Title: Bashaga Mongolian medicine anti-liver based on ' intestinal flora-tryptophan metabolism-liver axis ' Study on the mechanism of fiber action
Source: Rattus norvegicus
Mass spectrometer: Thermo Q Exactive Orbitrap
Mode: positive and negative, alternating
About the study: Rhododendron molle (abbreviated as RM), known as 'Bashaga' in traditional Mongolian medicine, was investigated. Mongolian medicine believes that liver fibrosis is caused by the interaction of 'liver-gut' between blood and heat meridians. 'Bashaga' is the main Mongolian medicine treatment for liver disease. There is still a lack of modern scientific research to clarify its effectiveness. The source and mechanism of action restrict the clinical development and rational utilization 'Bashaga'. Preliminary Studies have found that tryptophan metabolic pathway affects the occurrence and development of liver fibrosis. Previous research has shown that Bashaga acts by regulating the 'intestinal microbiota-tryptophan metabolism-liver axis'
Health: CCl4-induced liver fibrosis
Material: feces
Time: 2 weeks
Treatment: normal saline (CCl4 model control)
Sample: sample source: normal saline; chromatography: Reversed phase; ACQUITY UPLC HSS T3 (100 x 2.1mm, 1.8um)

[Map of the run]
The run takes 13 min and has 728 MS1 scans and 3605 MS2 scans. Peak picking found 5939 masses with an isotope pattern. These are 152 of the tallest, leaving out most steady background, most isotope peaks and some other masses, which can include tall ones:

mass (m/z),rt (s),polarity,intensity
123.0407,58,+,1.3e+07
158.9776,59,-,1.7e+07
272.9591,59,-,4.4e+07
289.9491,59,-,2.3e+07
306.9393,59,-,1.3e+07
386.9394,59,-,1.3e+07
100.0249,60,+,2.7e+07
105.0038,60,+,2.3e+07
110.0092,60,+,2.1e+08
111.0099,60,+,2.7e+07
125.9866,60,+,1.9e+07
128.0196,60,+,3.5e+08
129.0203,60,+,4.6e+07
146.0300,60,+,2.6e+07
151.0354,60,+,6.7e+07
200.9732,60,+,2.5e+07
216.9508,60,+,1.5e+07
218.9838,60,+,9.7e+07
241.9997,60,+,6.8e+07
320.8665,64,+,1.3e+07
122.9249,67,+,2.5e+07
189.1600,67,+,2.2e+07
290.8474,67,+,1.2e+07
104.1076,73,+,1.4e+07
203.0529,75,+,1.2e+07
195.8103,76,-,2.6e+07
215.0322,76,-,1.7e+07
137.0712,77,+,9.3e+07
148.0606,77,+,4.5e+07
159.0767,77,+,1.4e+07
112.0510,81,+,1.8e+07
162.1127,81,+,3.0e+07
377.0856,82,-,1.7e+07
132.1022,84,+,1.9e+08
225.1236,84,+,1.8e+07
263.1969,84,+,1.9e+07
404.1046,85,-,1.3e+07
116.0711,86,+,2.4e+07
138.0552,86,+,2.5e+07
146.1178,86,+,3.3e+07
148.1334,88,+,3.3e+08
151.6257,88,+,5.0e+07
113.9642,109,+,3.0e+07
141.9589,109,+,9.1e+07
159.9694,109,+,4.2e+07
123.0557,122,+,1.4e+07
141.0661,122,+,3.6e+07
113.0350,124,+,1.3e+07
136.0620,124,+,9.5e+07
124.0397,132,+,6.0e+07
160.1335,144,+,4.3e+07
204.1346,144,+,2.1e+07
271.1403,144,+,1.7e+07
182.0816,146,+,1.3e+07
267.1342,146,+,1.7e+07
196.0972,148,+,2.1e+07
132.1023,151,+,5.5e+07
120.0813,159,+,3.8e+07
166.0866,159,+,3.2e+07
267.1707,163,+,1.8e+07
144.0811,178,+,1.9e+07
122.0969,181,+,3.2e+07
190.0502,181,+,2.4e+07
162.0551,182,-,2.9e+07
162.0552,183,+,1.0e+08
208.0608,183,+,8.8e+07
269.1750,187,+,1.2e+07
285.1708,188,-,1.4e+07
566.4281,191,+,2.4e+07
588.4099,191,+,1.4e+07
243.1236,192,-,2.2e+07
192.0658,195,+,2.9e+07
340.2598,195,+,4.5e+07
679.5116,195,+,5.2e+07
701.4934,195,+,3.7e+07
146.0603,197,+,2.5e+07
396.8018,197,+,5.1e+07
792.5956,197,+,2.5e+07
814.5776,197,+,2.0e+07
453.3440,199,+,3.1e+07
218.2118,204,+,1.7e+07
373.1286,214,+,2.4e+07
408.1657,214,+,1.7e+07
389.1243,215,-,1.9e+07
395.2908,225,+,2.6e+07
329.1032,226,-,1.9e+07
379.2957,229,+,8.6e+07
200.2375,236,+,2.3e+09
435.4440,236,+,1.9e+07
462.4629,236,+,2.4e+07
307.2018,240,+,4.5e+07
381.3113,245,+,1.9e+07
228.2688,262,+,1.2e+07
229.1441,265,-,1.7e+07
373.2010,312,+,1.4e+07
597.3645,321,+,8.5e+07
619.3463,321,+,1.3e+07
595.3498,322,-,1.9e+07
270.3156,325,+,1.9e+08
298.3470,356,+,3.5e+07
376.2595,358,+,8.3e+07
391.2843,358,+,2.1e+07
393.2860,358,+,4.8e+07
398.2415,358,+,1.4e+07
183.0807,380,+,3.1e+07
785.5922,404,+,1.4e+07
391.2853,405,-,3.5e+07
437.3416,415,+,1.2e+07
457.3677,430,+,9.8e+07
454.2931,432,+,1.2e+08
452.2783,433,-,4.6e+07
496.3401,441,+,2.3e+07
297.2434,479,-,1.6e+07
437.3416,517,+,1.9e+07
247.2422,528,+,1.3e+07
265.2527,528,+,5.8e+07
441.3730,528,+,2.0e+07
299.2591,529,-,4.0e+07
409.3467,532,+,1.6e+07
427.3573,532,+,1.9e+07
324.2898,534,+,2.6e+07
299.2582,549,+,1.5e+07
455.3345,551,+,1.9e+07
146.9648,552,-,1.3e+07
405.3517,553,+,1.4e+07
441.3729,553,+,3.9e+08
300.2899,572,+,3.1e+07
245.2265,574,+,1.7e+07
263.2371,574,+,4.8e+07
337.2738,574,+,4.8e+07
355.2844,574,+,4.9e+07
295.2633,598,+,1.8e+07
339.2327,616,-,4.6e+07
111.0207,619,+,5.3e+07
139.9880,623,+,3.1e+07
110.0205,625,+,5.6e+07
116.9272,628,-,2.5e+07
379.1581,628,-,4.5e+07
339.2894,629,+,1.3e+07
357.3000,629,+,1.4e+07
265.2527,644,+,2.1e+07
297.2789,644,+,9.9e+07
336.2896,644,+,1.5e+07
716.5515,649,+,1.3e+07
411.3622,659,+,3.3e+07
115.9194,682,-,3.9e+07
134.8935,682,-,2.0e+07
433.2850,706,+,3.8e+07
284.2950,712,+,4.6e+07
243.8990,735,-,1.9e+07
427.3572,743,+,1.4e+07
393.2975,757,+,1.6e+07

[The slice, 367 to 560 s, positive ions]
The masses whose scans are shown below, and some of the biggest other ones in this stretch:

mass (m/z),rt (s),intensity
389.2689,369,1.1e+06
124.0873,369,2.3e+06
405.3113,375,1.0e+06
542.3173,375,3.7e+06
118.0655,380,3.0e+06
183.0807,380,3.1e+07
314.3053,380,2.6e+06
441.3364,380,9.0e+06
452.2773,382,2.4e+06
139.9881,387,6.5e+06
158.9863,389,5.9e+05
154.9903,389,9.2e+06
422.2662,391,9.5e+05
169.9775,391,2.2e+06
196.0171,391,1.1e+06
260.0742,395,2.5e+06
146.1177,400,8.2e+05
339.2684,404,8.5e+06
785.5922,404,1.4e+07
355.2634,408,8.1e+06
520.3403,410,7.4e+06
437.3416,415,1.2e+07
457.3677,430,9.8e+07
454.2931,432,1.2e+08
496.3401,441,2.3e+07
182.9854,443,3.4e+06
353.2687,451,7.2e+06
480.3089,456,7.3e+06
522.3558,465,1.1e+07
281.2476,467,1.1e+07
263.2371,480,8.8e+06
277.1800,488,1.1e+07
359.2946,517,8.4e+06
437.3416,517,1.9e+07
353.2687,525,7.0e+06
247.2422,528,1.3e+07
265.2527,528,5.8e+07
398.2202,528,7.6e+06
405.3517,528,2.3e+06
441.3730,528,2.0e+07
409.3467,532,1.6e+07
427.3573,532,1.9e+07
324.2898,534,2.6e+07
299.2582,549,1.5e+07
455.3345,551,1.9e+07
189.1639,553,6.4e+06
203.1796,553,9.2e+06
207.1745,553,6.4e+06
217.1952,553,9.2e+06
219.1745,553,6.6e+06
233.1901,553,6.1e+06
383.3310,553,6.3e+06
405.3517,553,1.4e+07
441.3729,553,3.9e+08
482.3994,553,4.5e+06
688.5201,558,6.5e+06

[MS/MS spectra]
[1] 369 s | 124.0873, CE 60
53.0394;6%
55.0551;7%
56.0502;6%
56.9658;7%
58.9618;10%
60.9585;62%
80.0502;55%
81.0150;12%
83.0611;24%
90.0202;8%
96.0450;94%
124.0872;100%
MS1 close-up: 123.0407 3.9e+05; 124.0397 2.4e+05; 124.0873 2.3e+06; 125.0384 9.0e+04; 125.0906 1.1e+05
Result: Tentative composition C6H10N3+. This spectrum alone may not be enough to confirm it.

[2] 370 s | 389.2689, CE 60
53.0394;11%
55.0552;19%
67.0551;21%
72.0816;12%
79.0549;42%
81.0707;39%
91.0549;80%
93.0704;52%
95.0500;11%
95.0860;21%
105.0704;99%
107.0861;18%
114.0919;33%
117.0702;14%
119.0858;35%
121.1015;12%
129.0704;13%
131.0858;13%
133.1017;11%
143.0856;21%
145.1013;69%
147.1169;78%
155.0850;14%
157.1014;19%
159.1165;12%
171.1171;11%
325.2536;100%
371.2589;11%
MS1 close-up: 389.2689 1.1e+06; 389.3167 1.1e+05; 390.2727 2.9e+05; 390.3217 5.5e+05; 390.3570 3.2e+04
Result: Ion C24H37O4+, likely [M+H]+ of C24H36O4; structure open. (p = 0.74).
Structure candidates for C24H36O4 [M+H]+, most likely first:
  3,12-Diketocholanic acid, CC(CCC(=O)O)C1CCC2C3CCC4CC(=O)CCC4(C)C3CC(=O)C12C: 0.42
  none of these: 0.58
Fragment ions:
  53.0394: C4H5+
  55.0552: C4H7+
  67.0551: C5H7+
  79.0549: C6H7+
  81.0707: C6H9+
  91.0549: C7H7+
  93.0704: C7H9+
  95.0500: C6H7O+
  95.0860: C7H11+
  105.0704: C8H9+
  107.0861: C8H11+
  117.0702: C9H9+
  119.0858: C9H11+
  121.1015: C9H13+
  129.0704: C10H9+
  131.0858: C10H11+
  133.1017: C10H13+
  143.0856: C11H11+
  145.1013: C11H13+
  147.1169: C11H15+
  157.1014: C12H13+
  171.1171: C13H15+
  325.2536: C23H33O+ (CH2O2 + H2O lost)
  371.2589: C24H35O3+ (H2O lost)

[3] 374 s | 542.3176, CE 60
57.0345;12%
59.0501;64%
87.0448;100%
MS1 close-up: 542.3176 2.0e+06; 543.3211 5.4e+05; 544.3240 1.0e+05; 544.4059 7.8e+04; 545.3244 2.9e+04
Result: Tentative composition C24H48NO12+. (p = 0.69).
Fragment ions:
  57.0345: C3H5O+
  59.0501: C3H7O+
  87.0448: C4H7O2+

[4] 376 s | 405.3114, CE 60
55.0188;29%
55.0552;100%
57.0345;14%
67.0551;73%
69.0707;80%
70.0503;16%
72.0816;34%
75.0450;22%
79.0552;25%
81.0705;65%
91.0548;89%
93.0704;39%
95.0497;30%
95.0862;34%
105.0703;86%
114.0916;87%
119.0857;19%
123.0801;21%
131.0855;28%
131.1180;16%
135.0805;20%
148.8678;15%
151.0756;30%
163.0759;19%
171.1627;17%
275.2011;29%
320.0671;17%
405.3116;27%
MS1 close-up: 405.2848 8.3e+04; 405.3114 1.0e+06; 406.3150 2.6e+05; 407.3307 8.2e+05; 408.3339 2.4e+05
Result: Small ions: 119.0857 C9H11+, 114.0916 C6H12NO+, 105.0703 C8H9+, 95.0862 C7H11+, 95.0497 C6H7O+, 93.0704 C7H9+, 91.0548 C7H7+, 81.0705 C6H9+, 72.0816 C4H10N+, 69.0707 C5H9+, 67.0551 C5H7+.

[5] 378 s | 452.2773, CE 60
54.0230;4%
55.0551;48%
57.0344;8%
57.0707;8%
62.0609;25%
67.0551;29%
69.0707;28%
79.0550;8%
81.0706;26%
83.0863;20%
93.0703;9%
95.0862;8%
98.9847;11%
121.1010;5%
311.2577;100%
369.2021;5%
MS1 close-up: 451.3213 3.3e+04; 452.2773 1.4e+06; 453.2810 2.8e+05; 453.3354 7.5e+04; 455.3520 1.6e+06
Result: Ion formula C21H43NO7P+; adduct and structure open. (p = 1.00). Likely class: Glycerophospholipids.
Fragment ions:
  55.0551: C4H7+
  57.0344: C3H5O+
  57.0707: C4H9+
  62.0609: C2H8NO+
  67.0551: C5H7+
  69.0707: C5H9+
  79.0550: C6H7+
  81.0706: C6H9+
  83.0863: C6H11+
  93.0703: C7H9+
  95.0862: C7H11+
  98.9847: H4O4P+
  121.1010: C9H13+

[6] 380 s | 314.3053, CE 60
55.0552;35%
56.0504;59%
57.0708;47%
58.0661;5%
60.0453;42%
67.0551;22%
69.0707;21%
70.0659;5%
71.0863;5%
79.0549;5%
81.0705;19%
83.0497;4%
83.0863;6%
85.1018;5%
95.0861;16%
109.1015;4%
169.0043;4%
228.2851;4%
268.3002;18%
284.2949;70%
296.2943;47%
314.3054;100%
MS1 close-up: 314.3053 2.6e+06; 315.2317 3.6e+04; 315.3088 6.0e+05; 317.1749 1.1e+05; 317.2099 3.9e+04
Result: Ion formula C19H40NO2+; adduct and structure open. (p = 1.00).
Structure candidates for C19H39NO2 [M+H]+, most likely first:
  2-amino-1-hydroxynonadecan-3-one, CCCCCCCCCCCCCCCCC(=O)C(N)CO: 0.10
  none of these: 0.90
Fragment ions:
  55.0552: C4H7+
  56.0504: C3H6N+
  57.0708: C4H9+
  58.0661: C3H8N+
  60.0453: C2H6NO+
  67.0551: C5H7+
  69.0707: C5H9+
  70.0659: C4H8N+
  71.0863: C5H11+
  79.0549: C6H7+
  81.0705: C6H9+
  83.0497: C5H7O+
  83.0863: C6H11+
  85.1018: C6H13+
  95.0861: C7H11+
  109.1015: C8H13+
  314.3054: C19H40NO2+ precursor

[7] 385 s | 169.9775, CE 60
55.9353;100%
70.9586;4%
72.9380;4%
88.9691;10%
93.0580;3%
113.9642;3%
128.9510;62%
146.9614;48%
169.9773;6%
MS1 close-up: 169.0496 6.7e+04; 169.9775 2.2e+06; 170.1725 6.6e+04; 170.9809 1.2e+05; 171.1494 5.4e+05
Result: Reads as inorganic or metal-containing ion. (p = 0.80)

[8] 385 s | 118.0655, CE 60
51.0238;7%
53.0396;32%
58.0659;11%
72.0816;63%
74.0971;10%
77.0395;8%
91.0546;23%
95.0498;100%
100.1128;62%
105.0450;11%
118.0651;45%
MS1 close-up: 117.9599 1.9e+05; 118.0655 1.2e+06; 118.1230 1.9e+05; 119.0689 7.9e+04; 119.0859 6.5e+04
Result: Ion formula C8H8N+; adduct and structure open. Some main peaks are unassigned, so the spectrum may be mixed.

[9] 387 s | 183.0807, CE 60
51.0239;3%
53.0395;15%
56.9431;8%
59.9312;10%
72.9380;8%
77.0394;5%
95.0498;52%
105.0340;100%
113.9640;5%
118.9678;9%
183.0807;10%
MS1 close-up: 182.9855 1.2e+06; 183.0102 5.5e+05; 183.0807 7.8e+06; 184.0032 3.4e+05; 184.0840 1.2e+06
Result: Likely Benzophenone, O=C(c1ccccc1)c1ccccc1 (C13H10O, [M+H]+). (p = 0.89). Likely class: Benzene and substituted derivatives.
Structure candidates for C13H10O [M+H]+, most likely first:
  Benzophenone, O=C(c1ccccc1)c1ccccc1: 0.89
  none of these: 0.11
Fragment ions:
  53.0395: C4H5+ (C9H6O lost)
  77.0394: C6H5+ phenyl
  95.0498: C6H7O+ (C7H4 lost)
  105.0340: C7H5O+ benzoyl
  183.0807: C13H11O+ precursor

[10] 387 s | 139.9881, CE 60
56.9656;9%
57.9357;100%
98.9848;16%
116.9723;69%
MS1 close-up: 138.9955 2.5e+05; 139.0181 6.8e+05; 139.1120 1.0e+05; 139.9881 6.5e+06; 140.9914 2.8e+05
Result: Reads as inorganic or metal-containing ion. (p = 0.80)

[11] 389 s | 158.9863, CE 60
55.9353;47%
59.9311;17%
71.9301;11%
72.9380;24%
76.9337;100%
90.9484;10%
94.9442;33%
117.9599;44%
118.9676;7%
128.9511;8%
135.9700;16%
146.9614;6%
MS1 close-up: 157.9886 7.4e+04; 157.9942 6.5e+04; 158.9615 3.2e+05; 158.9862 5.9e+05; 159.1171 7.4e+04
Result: Reads as inorganic or metal-containing ion. (p = 0.80)

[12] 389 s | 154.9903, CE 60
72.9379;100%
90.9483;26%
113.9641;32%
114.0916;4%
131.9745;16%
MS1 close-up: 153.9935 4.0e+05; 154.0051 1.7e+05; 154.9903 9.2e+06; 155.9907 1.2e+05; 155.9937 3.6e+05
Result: Reads as inorganic or metal-containing ion. (p = 0.80)

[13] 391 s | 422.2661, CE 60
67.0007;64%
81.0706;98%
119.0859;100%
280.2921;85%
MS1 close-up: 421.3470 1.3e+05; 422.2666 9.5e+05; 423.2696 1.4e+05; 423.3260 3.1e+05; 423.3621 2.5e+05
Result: Tentative composition C20H41NO6P+. This scan alone may not settle the call. (p = 0.70).
Fragment ions:
  81.0706: C6H9+
  119.0859: C9H11+

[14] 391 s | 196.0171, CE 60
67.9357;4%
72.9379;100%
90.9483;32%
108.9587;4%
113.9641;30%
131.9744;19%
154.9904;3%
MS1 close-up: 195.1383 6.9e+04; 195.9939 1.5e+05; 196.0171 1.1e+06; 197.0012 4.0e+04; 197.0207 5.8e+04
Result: Reads as inorganic or metal-containing ion. (p = 0.80)

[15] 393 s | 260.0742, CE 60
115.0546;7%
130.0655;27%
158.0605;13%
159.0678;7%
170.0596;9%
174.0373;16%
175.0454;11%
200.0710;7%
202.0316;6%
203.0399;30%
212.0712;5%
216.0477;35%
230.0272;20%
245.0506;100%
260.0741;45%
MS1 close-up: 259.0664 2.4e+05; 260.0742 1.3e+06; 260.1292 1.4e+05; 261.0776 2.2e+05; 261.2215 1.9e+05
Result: Ion C14H14NO2S+, likely [M+H]+ of C14H13NO2S; structure open.

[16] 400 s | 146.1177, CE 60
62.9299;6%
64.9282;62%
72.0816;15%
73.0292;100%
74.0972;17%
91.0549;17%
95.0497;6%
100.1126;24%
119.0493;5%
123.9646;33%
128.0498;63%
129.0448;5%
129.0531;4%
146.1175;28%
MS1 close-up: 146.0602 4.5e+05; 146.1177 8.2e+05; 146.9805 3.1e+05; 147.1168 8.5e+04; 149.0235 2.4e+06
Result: Ion formula C7H16NO2+; adduct and structure open. Possibly formed in the source.

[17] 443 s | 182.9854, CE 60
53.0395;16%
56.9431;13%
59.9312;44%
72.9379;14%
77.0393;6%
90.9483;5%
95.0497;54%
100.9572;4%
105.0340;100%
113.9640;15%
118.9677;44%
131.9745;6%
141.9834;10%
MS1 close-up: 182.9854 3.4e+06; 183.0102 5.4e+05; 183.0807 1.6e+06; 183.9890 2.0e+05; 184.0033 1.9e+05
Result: Unknown.

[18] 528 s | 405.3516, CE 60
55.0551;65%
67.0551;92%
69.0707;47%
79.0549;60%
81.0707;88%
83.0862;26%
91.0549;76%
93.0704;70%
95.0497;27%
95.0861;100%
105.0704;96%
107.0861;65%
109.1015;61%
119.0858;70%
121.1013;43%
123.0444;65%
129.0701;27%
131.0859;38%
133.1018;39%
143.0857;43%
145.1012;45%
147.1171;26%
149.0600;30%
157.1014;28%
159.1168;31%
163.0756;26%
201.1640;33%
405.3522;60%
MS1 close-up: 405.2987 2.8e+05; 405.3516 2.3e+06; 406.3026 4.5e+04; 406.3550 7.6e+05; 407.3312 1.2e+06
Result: Tentative composition C30H45+. (p = 0.89).
Fragment ions:
  55.0551: C4H7+
  67.0551: C5H7+
  69.0707: C5H9+
  79.0549: C6H7+
  81.0707: C6H9+
  83.0862: C6H11+
  91.0549: C7H7+
  93.0704: C7H9+
  95.0861: C7H11+
  105.0704: C8H9+
  107.0861: C8H11+
  109.1015: C8H13+
  119.0858: C9H11+
  121.1013: C9H13+
  129.0701: C10H9+
  131.0859: C10H11+
  133.1018: C10H13+
  143.0857: C11H11+
  145.1012: C11H13+
  147.1171: C11H15+
  157.1014: C12H13+
  159.1168: C12H15+
  201.1640: C15H21+
  405.3522: C30H45+ precursor

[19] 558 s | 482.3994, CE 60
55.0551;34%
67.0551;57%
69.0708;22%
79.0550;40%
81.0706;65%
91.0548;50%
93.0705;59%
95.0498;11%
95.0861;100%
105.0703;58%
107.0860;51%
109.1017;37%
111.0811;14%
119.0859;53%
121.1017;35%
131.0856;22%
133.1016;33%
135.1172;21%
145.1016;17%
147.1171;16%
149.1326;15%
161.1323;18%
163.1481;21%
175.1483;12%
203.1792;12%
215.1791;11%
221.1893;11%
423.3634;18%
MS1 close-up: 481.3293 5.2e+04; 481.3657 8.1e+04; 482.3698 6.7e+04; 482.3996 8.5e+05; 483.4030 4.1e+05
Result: Ion formula C32H52NO2+; adduct and structure open. Another ion of the same compound would help confirm this. (p = 0.91).
Fragment ions:
  55.0551: C4H7+
  67.0551: C5H7+
  69.0708: C5H9+
  79.0550: C6H7+
  81.0706: C6H9+
  91.0548: C7H7+
  93.0705: C7H9+
  95.0498: C6H7O+
  95.0861: C7H11+
  105.0703: C8H9+
  107.0860: C8H11+
  109.1017: C8H13+
  111.0811: C7H11O+
  119.0859: C9H11+
  121.1017: C9H13+
  131.0856: C10H11+
  133.1016: C10H13+
  135.1172: C10H15+
  145.1016: C11H13+
  147.1171: C11H15+
  149.1326: C11H17+
  163.1481: C12H19+
  175.1483: C13H19+
  423.3634: C30H47O+ (C2H5NO lost)

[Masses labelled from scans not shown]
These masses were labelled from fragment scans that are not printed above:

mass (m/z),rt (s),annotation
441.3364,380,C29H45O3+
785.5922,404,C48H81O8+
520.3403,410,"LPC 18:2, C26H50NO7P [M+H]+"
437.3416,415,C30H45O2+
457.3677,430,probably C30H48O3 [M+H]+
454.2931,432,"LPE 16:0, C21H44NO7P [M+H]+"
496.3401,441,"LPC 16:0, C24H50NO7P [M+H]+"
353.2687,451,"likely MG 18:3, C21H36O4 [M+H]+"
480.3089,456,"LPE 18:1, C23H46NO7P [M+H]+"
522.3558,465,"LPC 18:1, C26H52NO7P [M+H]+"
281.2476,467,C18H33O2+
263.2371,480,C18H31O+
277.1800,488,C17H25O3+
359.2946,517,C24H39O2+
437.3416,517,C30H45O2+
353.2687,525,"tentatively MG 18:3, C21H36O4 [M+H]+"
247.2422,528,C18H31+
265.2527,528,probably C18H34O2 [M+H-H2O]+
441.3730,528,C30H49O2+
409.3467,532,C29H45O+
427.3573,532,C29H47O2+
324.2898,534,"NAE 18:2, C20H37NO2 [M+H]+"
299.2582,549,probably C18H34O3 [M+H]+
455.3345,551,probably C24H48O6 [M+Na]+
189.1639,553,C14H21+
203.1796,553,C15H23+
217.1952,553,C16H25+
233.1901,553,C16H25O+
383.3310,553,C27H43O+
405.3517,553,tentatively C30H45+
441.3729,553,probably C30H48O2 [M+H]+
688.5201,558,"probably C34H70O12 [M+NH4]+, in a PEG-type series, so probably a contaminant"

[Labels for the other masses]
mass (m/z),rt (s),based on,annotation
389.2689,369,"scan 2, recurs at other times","probably C24H36O4 [M+H]+ (perhaps background, or a peak's tail)"
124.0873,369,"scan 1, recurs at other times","tentatively C6H10N3+ (perhaps background, or a peak's tail)"
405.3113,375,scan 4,no label
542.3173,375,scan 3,tentatively C24H48NO12+
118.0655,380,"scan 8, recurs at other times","probably C8H8N+ (the spectrum may be mixed) (perhaps background, or a peak's tail)"
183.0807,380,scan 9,"likely Benzophenone, C13H10O [M+H]+, usually a lab contaminant"
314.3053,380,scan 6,C19H40NO2+
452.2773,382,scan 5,C21H43NO7P+
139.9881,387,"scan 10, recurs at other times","probably an inorganic or metal-containing ion (perhaps background, or a peak's tail)"
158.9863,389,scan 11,probably an inorganic or metal-containing ion
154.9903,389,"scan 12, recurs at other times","probably an inorganic or metal-containing ion (perhaps background, or a peak's tail)"
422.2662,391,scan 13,tentatively C20H41NO6P+
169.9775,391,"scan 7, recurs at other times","probably an inorganic or metal-containing ion (perhaps background, or a peak's tail)"
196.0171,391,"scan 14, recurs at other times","probably an inorganic or metal-containing ion (perhaps background, or a peak's tail)"
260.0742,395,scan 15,probably C14H13NO2S [M+H]+
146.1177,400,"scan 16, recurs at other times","probably C7H16NO2+ (perhaps background, or a peak's tail)"
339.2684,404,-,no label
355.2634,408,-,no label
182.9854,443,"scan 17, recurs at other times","no label (perhaps background, or a peak's tail)"
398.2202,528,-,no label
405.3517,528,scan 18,tentatively C30H45+
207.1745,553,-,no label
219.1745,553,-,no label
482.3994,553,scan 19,probably C32H52NO2+